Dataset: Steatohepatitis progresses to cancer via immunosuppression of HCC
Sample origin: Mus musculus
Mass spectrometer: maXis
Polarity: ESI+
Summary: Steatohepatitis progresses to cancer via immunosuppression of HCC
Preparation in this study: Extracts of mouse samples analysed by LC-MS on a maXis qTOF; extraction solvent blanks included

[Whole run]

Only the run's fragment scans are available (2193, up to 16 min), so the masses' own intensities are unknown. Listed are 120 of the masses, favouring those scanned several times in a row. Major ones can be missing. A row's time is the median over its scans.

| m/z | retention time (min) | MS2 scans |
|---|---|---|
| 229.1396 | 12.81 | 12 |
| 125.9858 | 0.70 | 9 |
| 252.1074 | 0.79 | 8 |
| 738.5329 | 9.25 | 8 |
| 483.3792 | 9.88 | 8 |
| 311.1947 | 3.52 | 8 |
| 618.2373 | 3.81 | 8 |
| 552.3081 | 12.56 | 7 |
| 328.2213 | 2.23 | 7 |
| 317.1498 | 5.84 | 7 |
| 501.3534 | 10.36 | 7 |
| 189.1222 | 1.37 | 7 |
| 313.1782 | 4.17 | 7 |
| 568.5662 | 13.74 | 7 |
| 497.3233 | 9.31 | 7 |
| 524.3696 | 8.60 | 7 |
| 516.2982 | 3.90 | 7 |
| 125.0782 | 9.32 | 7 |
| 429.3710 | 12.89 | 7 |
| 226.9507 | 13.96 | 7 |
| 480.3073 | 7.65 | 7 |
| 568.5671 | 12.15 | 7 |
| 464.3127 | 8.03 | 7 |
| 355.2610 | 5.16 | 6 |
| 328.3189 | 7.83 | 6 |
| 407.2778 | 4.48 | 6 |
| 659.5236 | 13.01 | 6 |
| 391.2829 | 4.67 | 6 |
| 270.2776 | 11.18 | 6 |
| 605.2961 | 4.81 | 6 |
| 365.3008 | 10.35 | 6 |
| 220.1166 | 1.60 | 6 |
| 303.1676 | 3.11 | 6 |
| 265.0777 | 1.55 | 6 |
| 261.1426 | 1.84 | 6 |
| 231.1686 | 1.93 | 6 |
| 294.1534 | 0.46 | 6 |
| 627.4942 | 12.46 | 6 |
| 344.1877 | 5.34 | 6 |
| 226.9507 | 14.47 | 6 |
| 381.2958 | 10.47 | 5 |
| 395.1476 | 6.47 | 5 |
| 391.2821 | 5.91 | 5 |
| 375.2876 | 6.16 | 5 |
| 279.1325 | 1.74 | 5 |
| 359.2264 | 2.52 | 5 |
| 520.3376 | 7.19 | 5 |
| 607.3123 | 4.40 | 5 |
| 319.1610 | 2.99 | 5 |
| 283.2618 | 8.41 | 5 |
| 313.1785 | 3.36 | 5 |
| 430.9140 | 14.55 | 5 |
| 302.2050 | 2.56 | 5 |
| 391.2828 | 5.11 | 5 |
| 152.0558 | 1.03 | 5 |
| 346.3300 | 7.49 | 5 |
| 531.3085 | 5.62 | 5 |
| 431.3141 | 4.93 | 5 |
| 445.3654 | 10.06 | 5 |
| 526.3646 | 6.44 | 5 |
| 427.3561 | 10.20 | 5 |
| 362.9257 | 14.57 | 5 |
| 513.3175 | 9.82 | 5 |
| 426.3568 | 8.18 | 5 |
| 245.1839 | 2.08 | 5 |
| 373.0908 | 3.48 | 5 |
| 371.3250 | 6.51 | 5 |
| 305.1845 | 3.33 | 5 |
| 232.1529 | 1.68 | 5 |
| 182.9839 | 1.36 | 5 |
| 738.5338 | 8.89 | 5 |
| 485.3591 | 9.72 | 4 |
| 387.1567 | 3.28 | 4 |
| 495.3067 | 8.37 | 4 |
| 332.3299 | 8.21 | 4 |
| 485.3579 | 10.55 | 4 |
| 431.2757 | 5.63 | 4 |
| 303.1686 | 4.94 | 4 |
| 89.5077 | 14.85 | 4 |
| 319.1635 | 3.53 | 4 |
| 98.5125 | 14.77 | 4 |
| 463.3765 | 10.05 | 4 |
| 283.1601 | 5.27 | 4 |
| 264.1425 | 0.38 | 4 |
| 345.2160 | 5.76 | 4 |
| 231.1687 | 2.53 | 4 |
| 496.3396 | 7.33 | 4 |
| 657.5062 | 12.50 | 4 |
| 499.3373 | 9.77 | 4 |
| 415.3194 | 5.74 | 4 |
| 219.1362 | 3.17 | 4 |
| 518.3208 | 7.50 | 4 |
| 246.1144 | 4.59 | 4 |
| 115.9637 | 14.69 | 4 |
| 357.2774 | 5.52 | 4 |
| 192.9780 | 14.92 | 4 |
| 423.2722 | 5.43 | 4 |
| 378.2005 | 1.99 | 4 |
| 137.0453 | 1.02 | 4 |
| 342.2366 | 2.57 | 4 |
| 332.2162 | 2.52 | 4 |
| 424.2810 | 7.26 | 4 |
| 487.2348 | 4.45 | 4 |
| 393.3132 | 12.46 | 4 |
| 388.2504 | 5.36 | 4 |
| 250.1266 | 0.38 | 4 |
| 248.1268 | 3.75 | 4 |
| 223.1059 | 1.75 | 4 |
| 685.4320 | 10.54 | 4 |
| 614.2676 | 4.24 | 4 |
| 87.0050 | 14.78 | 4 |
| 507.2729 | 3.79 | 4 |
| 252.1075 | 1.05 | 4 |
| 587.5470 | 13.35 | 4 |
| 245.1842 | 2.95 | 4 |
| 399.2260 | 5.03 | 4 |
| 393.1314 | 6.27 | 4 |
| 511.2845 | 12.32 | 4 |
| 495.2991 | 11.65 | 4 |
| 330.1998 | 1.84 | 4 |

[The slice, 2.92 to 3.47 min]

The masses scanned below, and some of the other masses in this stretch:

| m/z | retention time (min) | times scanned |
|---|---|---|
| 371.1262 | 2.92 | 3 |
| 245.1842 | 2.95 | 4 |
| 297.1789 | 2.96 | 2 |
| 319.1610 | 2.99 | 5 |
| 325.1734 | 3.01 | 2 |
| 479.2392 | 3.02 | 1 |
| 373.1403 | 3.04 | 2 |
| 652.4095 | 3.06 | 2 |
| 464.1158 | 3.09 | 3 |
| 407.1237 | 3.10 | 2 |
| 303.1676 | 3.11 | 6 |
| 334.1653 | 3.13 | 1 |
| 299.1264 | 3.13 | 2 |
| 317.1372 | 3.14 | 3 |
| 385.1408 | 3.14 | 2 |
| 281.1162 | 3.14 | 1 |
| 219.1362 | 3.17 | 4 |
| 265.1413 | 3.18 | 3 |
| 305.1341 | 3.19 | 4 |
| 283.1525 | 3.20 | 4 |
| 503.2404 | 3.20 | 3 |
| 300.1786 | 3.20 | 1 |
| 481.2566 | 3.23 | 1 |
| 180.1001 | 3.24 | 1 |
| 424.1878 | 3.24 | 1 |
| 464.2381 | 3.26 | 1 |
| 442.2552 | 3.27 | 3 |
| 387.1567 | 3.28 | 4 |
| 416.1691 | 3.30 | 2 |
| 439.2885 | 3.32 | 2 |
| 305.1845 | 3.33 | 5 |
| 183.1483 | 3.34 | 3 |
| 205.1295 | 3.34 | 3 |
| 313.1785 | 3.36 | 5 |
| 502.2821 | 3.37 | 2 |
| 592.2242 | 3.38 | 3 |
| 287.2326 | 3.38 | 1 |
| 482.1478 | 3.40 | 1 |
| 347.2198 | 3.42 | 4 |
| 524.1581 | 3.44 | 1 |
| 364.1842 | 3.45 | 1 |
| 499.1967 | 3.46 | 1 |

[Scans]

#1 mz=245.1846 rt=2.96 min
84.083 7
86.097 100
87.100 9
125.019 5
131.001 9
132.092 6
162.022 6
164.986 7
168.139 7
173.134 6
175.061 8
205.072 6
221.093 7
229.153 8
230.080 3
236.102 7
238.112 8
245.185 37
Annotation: Ion C12H25N2O3+, likely [M+H]+ of C12H24N2O3; structure open. Likely class: Carboxylic acids and derivatives.
Peak formulas, by exact mass:
- 86.097 C5H12N+ (C7H13NO3 lost)
- 229.153 C11H21N2O3+ (CH4 lost)
- 245.185 precursor

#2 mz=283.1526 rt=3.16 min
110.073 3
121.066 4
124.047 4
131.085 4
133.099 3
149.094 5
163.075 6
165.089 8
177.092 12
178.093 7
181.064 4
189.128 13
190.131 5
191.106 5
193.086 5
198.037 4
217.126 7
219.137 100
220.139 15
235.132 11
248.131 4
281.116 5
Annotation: Ion C15H23O5+, likely [M+H]+ of C15H22O5; structure open.
Peak formulas, by exact mass:
- 131.085 C10H11+ (C5H12O5 lost)
- 149.094 C10H13O+ (C5H10O4 lost)
- 163.075 C10H11O2+ (C5H12O3 lost)
- 165.089 C10H13O2+ (C5H10O3 lost)
- 191.106 C12H15O2+ (C3H8O3 lost)
- 193.086 C11H13O3+ (C4H10O2 lost)
- 219.137 C14H19O2+ (CH2O2 + H2O lost)
- 235.132 C14H19O3+ (CH4O2 lost)

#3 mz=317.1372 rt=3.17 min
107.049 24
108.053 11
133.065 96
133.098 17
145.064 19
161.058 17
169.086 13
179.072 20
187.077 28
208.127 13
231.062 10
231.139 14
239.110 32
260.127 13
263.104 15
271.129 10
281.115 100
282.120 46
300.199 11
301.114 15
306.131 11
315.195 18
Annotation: The ion is C18H21O5+. This ion alone may not settle the call.
Peak formulas, by exact mass:
- 107.049 C7H7O+
- 133.065 C9H9O+ (C9H12O4 lost)
- 145.064 C10H9O+ (C8H12O4 lost)
- 161.058 C10H9O2+ (C8H12O3 lost)
- 169.086 C9H13O3+ (C9H8O2 lost)
- 231.062 C13H11O4+ (C5H10O lost)
- 263.104 C18H15O2+ (3 H2O lost)
- 281.115 C18H17O3+ (2 H2O lost)

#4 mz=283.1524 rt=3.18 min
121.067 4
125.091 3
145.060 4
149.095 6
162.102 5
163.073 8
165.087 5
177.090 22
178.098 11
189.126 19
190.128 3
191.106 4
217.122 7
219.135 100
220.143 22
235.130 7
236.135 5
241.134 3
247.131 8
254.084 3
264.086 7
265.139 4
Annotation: The ion is C15H23O5+.
Peak formulas, by exact mass:
- 149.095 C10H13O+ (C5H10O4 lost)
- 163.073 C10H11O2+ (C5H12O3 lost)
- 177.090 C11H13O2+ (C4H10O3 lost)
- 189.126 C13H17O+ (C2H6O4 lost)
- 191.106 C12H15O2+ (C3H8O3 lost)
- 217.122 C14H17O2+
- 219.135 C14H19O2+ (CH2O2 + H2O lost)
- 235.130 C14H19O3+ (CH4O2 lost)
- 247.131 C15H19O3+ (2 H2O lost)

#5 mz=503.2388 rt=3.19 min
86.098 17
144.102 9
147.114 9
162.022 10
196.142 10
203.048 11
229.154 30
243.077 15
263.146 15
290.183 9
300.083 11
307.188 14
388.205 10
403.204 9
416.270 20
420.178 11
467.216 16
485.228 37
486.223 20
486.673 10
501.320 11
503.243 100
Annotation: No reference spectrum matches. Formula: undetermined. Precursor loses H2O to 485.228, 2 H2O to 467.216.

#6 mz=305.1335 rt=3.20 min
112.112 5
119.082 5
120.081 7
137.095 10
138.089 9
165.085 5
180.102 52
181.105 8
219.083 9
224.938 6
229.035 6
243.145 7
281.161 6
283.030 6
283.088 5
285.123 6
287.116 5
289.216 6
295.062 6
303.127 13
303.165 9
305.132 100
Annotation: Appears at about the same time as scan 2, and together they fit one molecule, C15H22O5, as [M+H]+ there and [M+Na]+ here. Without that clue: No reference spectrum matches. Ranked ion formulas (unconfirmed): C12H21N2O7+ 0.12. Small ions: 120.081 C8H10N+, 112.112 C7H14N+.

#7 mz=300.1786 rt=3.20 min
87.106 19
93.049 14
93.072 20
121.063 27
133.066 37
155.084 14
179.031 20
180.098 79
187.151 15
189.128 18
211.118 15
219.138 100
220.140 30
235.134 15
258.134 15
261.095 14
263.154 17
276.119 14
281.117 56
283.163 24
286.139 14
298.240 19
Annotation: Elutes with scan 2, and the two masses fit one molecule, C15H22O5, as [M+H]+ there and [M+NH4]+ here. That would make the ion C15H26NO5+.

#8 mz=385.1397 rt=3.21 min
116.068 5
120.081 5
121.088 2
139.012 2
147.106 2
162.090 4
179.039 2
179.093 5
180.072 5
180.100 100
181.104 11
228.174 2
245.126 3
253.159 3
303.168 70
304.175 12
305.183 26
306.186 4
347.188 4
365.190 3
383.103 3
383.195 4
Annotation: Best ion formula, uncertain: C17H25N2O6S+. This scan alone may not settle the call.
Peak formulas, by exact mass:
- 120.081 C8H10N+
- 180.100 C10H14NO2+
- 303.168 C17H23N2O3+ (H2O3S lost)
- 305.183 C17H25N2O3+ (SO3 lost)

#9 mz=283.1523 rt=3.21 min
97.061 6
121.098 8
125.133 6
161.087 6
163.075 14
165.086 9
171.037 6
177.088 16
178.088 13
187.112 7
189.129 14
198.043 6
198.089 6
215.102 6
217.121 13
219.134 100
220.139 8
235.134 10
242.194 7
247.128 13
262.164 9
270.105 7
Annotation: Ion C15H23O5+, likely [M+H]+ of C15H22O5; structure open. Some main peaks are unassigned, so the spectrum may be mixed.

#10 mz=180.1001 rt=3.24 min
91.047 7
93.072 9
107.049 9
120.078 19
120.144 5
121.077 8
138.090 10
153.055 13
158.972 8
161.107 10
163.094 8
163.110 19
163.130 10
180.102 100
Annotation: Best ion formula, uncertain: C10H14NO2+. This scan alone may not settle the call.

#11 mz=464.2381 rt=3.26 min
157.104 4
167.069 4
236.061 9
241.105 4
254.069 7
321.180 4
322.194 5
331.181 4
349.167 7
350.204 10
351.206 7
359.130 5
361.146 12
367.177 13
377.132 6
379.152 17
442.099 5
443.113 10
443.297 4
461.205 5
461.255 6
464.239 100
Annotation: The ion is C21H35N3NaO7+. Likely class: Carboxylic acids and derivatives. This ion alone may not settle the call.
Peak formulas, by exact mass:
- 167.069 C9H11O3+
- 322.194 C13H28N3O6+ (C8H7NaO lost)
- 331.181 C13H28N2NaO6+ (C8H7NO lost)
- 377.132 C16H22N2NaO7+ (C5H13N lost)
- 464.239 precursor

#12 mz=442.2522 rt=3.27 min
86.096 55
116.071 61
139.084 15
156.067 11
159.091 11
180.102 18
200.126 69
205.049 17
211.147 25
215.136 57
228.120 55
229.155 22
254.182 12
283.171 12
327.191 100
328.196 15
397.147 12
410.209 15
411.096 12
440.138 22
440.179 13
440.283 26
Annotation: Tentatively COC(=O)CCC(=O)NC(CC(C)C)C(=O)NC(C(=O)N1CCCC1C(=O)O)C(C)C or a related isomer (C21H35N3O7, [M+H]+). Likely class: Carboxylic acids and derivatives. This scan alone may not settle the call.
Peak formulas, by exact mass:
- 86.096 C5H12N+
- 116.071 C5H10NO2+
- 159.091 C10H11N2+
- 180.102 C10H14NO2+
- 200.126 C10H18NO3+
- 205.049 C11H9O4+
- 211.147 C16H19+
- 215.136 C10H19N2O3+
- 228.120 C6H18N3O6+
- 229.155 C11H21N2O3+
- 327.191 C16H27N2O5+ (C5H9NO2 lost)
Possible structures for C21H35N3O7 [M+H]+ (probability):
- COC(=O)CCC(=O)NC(CC(C)C)C(=O)NC(C(=O)N1CCCC1C(=O)O)C(C)C, p=9%
- CC(C)CC(NC(=O)CCCC(=O)O)C(=O)NC(C(=O)N1CCCC1C(=O)O)C(C)C (in silico), p=3%
- none of these, p=88%

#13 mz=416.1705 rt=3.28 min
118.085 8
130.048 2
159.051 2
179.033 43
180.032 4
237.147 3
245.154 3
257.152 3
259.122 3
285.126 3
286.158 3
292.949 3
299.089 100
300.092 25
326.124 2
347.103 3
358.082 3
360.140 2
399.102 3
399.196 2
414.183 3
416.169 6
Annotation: The ion is C22H26NO7+.
Peak formulas, by exact mass:
- 118.085 C5H12NO2+
- 179.033 C9H7O4+
- 299.089 C17H15O5+ (C5H11NO2 lost)
- 416.169 precursor

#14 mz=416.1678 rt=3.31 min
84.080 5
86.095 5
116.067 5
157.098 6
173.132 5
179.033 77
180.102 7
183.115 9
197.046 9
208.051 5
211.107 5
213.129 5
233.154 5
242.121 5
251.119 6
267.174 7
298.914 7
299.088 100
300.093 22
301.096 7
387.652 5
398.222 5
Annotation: Best ion formula, uncertain: C22H26NO7+. This scan alone may not settle the call.
Peak formulas, by exact mass:
- 84.080 C5H10N+
- 86.095 C5H12N+
- 173.132 C13H17+
- 179.033 C9H7O4+
- 180.102 C10H14NO2+
- 183.115 C14H15+
- 233.154 C15H21O2+ (C7H5NO5 lost)
- 267.174 C19H23O+ (C3H3NO6 lost)
- 299.088 C17H15O5+ (C5H11NO2 lost)

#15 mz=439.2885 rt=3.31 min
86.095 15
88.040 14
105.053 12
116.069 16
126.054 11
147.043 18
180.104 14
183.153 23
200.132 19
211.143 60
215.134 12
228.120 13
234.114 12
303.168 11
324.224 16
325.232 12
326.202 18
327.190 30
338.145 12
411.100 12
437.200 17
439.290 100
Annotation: The ion is C22H39N4O5+. This scan alone may not settle the call.

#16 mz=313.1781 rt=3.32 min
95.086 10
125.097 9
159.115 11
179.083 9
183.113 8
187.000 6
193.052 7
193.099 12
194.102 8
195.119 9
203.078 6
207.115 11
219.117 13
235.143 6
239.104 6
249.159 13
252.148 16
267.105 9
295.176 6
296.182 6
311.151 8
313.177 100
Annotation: Best ion formula, uncertain: C20H25O3+.

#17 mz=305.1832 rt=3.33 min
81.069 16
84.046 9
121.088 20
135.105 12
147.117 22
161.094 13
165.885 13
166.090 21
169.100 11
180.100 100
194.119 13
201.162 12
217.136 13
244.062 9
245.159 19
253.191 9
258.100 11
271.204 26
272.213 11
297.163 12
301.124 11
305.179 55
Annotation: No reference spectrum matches. Ranked ion formulas (unconfirmed): C17H25N2O3+ 0.08. Small ions: 147.117 C11H15+.

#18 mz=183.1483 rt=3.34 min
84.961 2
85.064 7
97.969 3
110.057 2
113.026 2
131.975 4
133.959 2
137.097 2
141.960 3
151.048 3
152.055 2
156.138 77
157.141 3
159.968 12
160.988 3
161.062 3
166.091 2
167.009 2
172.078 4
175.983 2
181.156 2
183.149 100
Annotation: Ion C10H19N2O+, likely [M+H]+ of C10H18N2O; structure open. This scan alone may not settle the call.
Peak formulas, by exact mass:
- 85.064 C5H9O+ (C5H10N2 lost)
- 156.138 C9H18NO+ (HCN lost)
- 183.149 precursor

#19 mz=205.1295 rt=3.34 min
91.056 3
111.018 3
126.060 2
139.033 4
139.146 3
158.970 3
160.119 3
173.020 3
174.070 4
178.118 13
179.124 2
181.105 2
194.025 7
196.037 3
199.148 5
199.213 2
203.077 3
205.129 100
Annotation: Comes out with scan 18, and together they fit one molecule, C10H18N2O, as [M+H]+ there and [M+Na]+ here. That would make the ion C10H18N2NaO+.

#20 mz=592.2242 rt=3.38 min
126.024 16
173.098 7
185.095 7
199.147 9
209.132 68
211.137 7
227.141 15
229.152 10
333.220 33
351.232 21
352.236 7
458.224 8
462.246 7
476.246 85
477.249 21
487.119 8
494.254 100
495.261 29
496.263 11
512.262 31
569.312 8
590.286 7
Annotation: Best ion formula, uncertain: C26H42NO10S2+. This scan alone may not settle the call.
Peak formulas, by exact mass:
- 173.098 C9H17OS+
- 185.095 C13H13O+
- 199.147 C15H19+
- 209.132 C16H17+
- 227.141 C16H19O+
- 333.220 C24H29O+
- 462.246 C25H36NO7+
- 494.254 C26H40NO6S+ (H2O4S lost)
- 512.262 C26H42NO7S+ (SO3 lost)

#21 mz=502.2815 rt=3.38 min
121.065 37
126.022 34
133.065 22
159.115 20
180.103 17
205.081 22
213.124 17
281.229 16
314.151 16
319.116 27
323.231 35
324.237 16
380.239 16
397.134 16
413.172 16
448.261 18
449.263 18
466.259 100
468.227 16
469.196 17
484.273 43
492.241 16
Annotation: Best ion formula, uncertain: C25H44NO7S+. Likely class: Steroids and steroid derivatives.
Peak formulas, by exact mass:
- 121.065 C8H9O+
- 126.022 C2H8NO3S+
- 133.065 C9H9O+
- 159.115 C12H15+
- 180.103 C10H14NO2+
- 281.229 C18H33S+
- 324.237 C15H34NO6+ (C10H10OS lost)
- 380.239 C21H34NO5+ (C4H10O2S lost)
- 466.259 C25H40NO5S+ (2 H2O lost)
- 484.273 C25H42NO6S+ (H2O lost)

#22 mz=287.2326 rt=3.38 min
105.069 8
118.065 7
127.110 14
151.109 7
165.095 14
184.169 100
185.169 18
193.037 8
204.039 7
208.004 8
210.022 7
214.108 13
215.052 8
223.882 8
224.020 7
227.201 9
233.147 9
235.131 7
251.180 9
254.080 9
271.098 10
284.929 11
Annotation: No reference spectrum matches. Ranked ion formulas (unconfirmed): C15H31N2O3+ 0.27.

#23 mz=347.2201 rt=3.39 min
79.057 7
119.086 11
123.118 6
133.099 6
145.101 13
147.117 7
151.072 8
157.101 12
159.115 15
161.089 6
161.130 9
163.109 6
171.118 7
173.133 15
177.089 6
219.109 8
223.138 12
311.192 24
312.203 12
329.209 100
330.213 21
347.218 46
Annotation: The ion is C21H31O4+.
Peak formulas, by exact mass:
- 119.086 C9H11+
- 133.099 C10H13+
- 145.101 C11H13+
- 147.117 C11H15+
- 157.101 C12H13+ (C9H18O4 lost)
- 159.115 C12H15+ (C9H16O4 lost)
- 173.133 C13H17+ (C8H14O4 lost)
- 177.089 C11H13O2+ (C10H18O2 lost)
- 329.209 C21H29O3+ (H2O lost)
- 347.218 precursor
Possible structures (probability):
- CC12CCC(O)CC1=CCC1C2CCC2(C)C1CC1OC12C(=O)CO as [M+H]+, p=23%
- CC12CCC(O)CC1=CCC1C2CCC2(C)C3C4COC12OC3CO4 as [M+H]+, p=10%
- 3a,11b,21-Trihydroxy-20-oxo-5b-pregnan-18-al, CC12CCC(O)CC1CCC1C2C(O)CC2(C=O)C(C(=O)CO)CCC12 as [M+H-H2O]+, p=4%
- none of these, p=63%

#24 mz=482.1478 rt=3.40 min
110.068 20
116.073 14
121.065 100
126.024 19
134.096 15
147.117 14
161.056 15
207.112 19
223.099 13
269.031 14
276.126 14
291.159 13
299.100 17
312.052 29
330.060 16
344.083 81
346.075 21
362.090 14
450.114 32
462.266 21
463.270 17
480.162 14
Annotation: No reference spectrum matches. Formula: undetermined. Small ions: 147.117 C11H15+, 134.096 C9H12N+, 121.065 C8H9O+.

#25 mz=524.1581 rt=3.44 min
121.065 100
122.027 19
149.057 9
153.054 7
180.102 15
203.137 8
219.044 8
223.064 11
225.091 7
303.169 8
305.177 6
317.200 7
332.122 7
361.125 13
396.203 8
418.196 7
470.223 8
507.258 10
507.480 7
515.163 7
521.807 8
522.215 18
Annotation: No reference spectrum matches. Formula: undetermined. Small ions: 121.065 C8H9O+.

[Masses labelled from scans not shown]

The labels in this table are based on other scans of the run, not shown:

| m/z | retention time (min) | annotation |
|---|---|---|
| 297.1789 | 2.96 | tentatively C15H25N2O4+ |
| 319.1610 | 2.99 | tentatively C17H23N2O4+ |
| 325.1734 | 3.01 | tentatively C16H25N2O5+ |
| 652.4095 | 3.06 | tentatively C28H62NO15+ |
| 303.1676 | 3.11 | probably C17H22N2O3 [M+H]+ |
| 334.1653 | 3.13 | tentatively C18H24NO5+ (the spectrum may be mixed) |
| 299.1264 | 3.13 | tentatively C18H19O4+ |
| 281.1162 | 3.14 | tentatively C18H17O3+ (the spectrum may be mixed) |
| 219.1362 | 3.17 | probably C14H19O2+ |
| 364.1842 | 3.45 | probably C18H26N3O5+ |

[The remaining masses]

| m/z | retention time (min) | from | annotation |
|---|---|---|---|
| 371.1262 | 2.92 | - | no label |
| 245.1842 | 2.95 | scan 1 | probably C12H24N2O3 [M+H]+ |
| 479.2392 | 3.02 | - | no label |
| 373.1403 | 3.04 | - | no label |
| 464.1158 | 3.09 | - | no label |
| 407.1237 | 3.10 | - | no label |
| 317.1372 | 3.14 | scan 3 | probably C18H21O5+ |
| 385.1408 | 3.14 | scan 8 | tentatively C17H25N2O6S+ |
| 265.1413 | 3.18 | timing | probably [M+H-H2O]+ of the molecule that gives 283.1525 (C15H22O5) |
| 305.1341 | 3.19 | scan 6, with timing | probably [M+Na]+ of the molecule that gives 283.1525 (C15H22O5) |
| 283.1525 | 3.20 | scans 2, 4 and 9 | probably C15H22O5 [M+H]+ |
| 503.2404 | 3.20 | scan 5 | no label |
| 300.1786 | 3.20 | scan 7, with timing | probably [M+NH4]+ of the molecule that gives 283.1525 (C15H22O5) |
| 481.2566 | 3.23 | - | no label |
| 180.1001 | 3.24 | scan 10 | tentatively C10H14NO2+ |
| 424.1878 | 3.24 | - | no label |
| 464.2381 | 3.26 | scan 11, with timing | probably [M+Na]+ of the molecule that gives 442.2552 (C21H35N3O7) |
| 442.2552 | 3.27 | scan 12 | tentatively COC(=O)CCC(=O)NC(CC(C)C)C(=O)NC(C(=O)N1CCCC1C(=O)O)C(C)C or an isomer, C21H35N3O7 [M+H]+ |
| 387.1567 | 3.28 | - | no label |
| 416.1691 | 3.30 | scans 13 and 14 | C22H26NO7+ |
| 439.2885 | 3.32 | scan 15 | probably C22H39N4O5+ |
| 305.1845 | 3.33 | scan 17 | no label |
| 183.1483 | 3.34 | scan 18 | probably C10H18N2O [M+H]+ |
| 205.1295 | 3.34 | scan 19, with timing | probably [M+Na]+ of the molecule that gives 183.1483 (C10H18N2O) |
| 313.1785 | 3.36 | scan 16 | tentatively C20H25O3+ |
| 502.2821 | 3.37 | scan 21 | tentatively C25H44NO7S+ |
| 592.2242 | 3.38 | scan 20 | tentatively C26H42NO10S2+ |
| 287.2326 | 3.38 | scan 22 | no label |
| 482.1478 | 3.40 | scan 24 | no label |
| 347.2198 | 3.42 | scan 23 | C21H31O4+ |
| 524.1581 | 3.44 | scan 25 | no label |
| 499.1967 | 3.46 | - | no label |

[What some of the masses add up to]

- At 3.20 min, 4 masses probably come from one molecule, C15H22O5: 283.1525 [M+H]+, 305.1341 [M+Na]+, 300.1786 [M+NH4]+ and 265.1413 [M+H-H2O]+.
- At 3.27 min, 2 masses probably come from one molecule, tentatively COC(=O)CCC(=O)NC(CC(C)C)C(=O)NC(C(=O)N1CCCC1C(=O)O)C(C)C or an isomer (C21H35N3O7): 442.2552 [M+H]+ and 464.2381 [M+Na]+.
- At 3.34 min, 2 masses probably come from one molecule, C10H18N2O: 183.1483 [M+H]+ and 205.1295 [M+Na]+.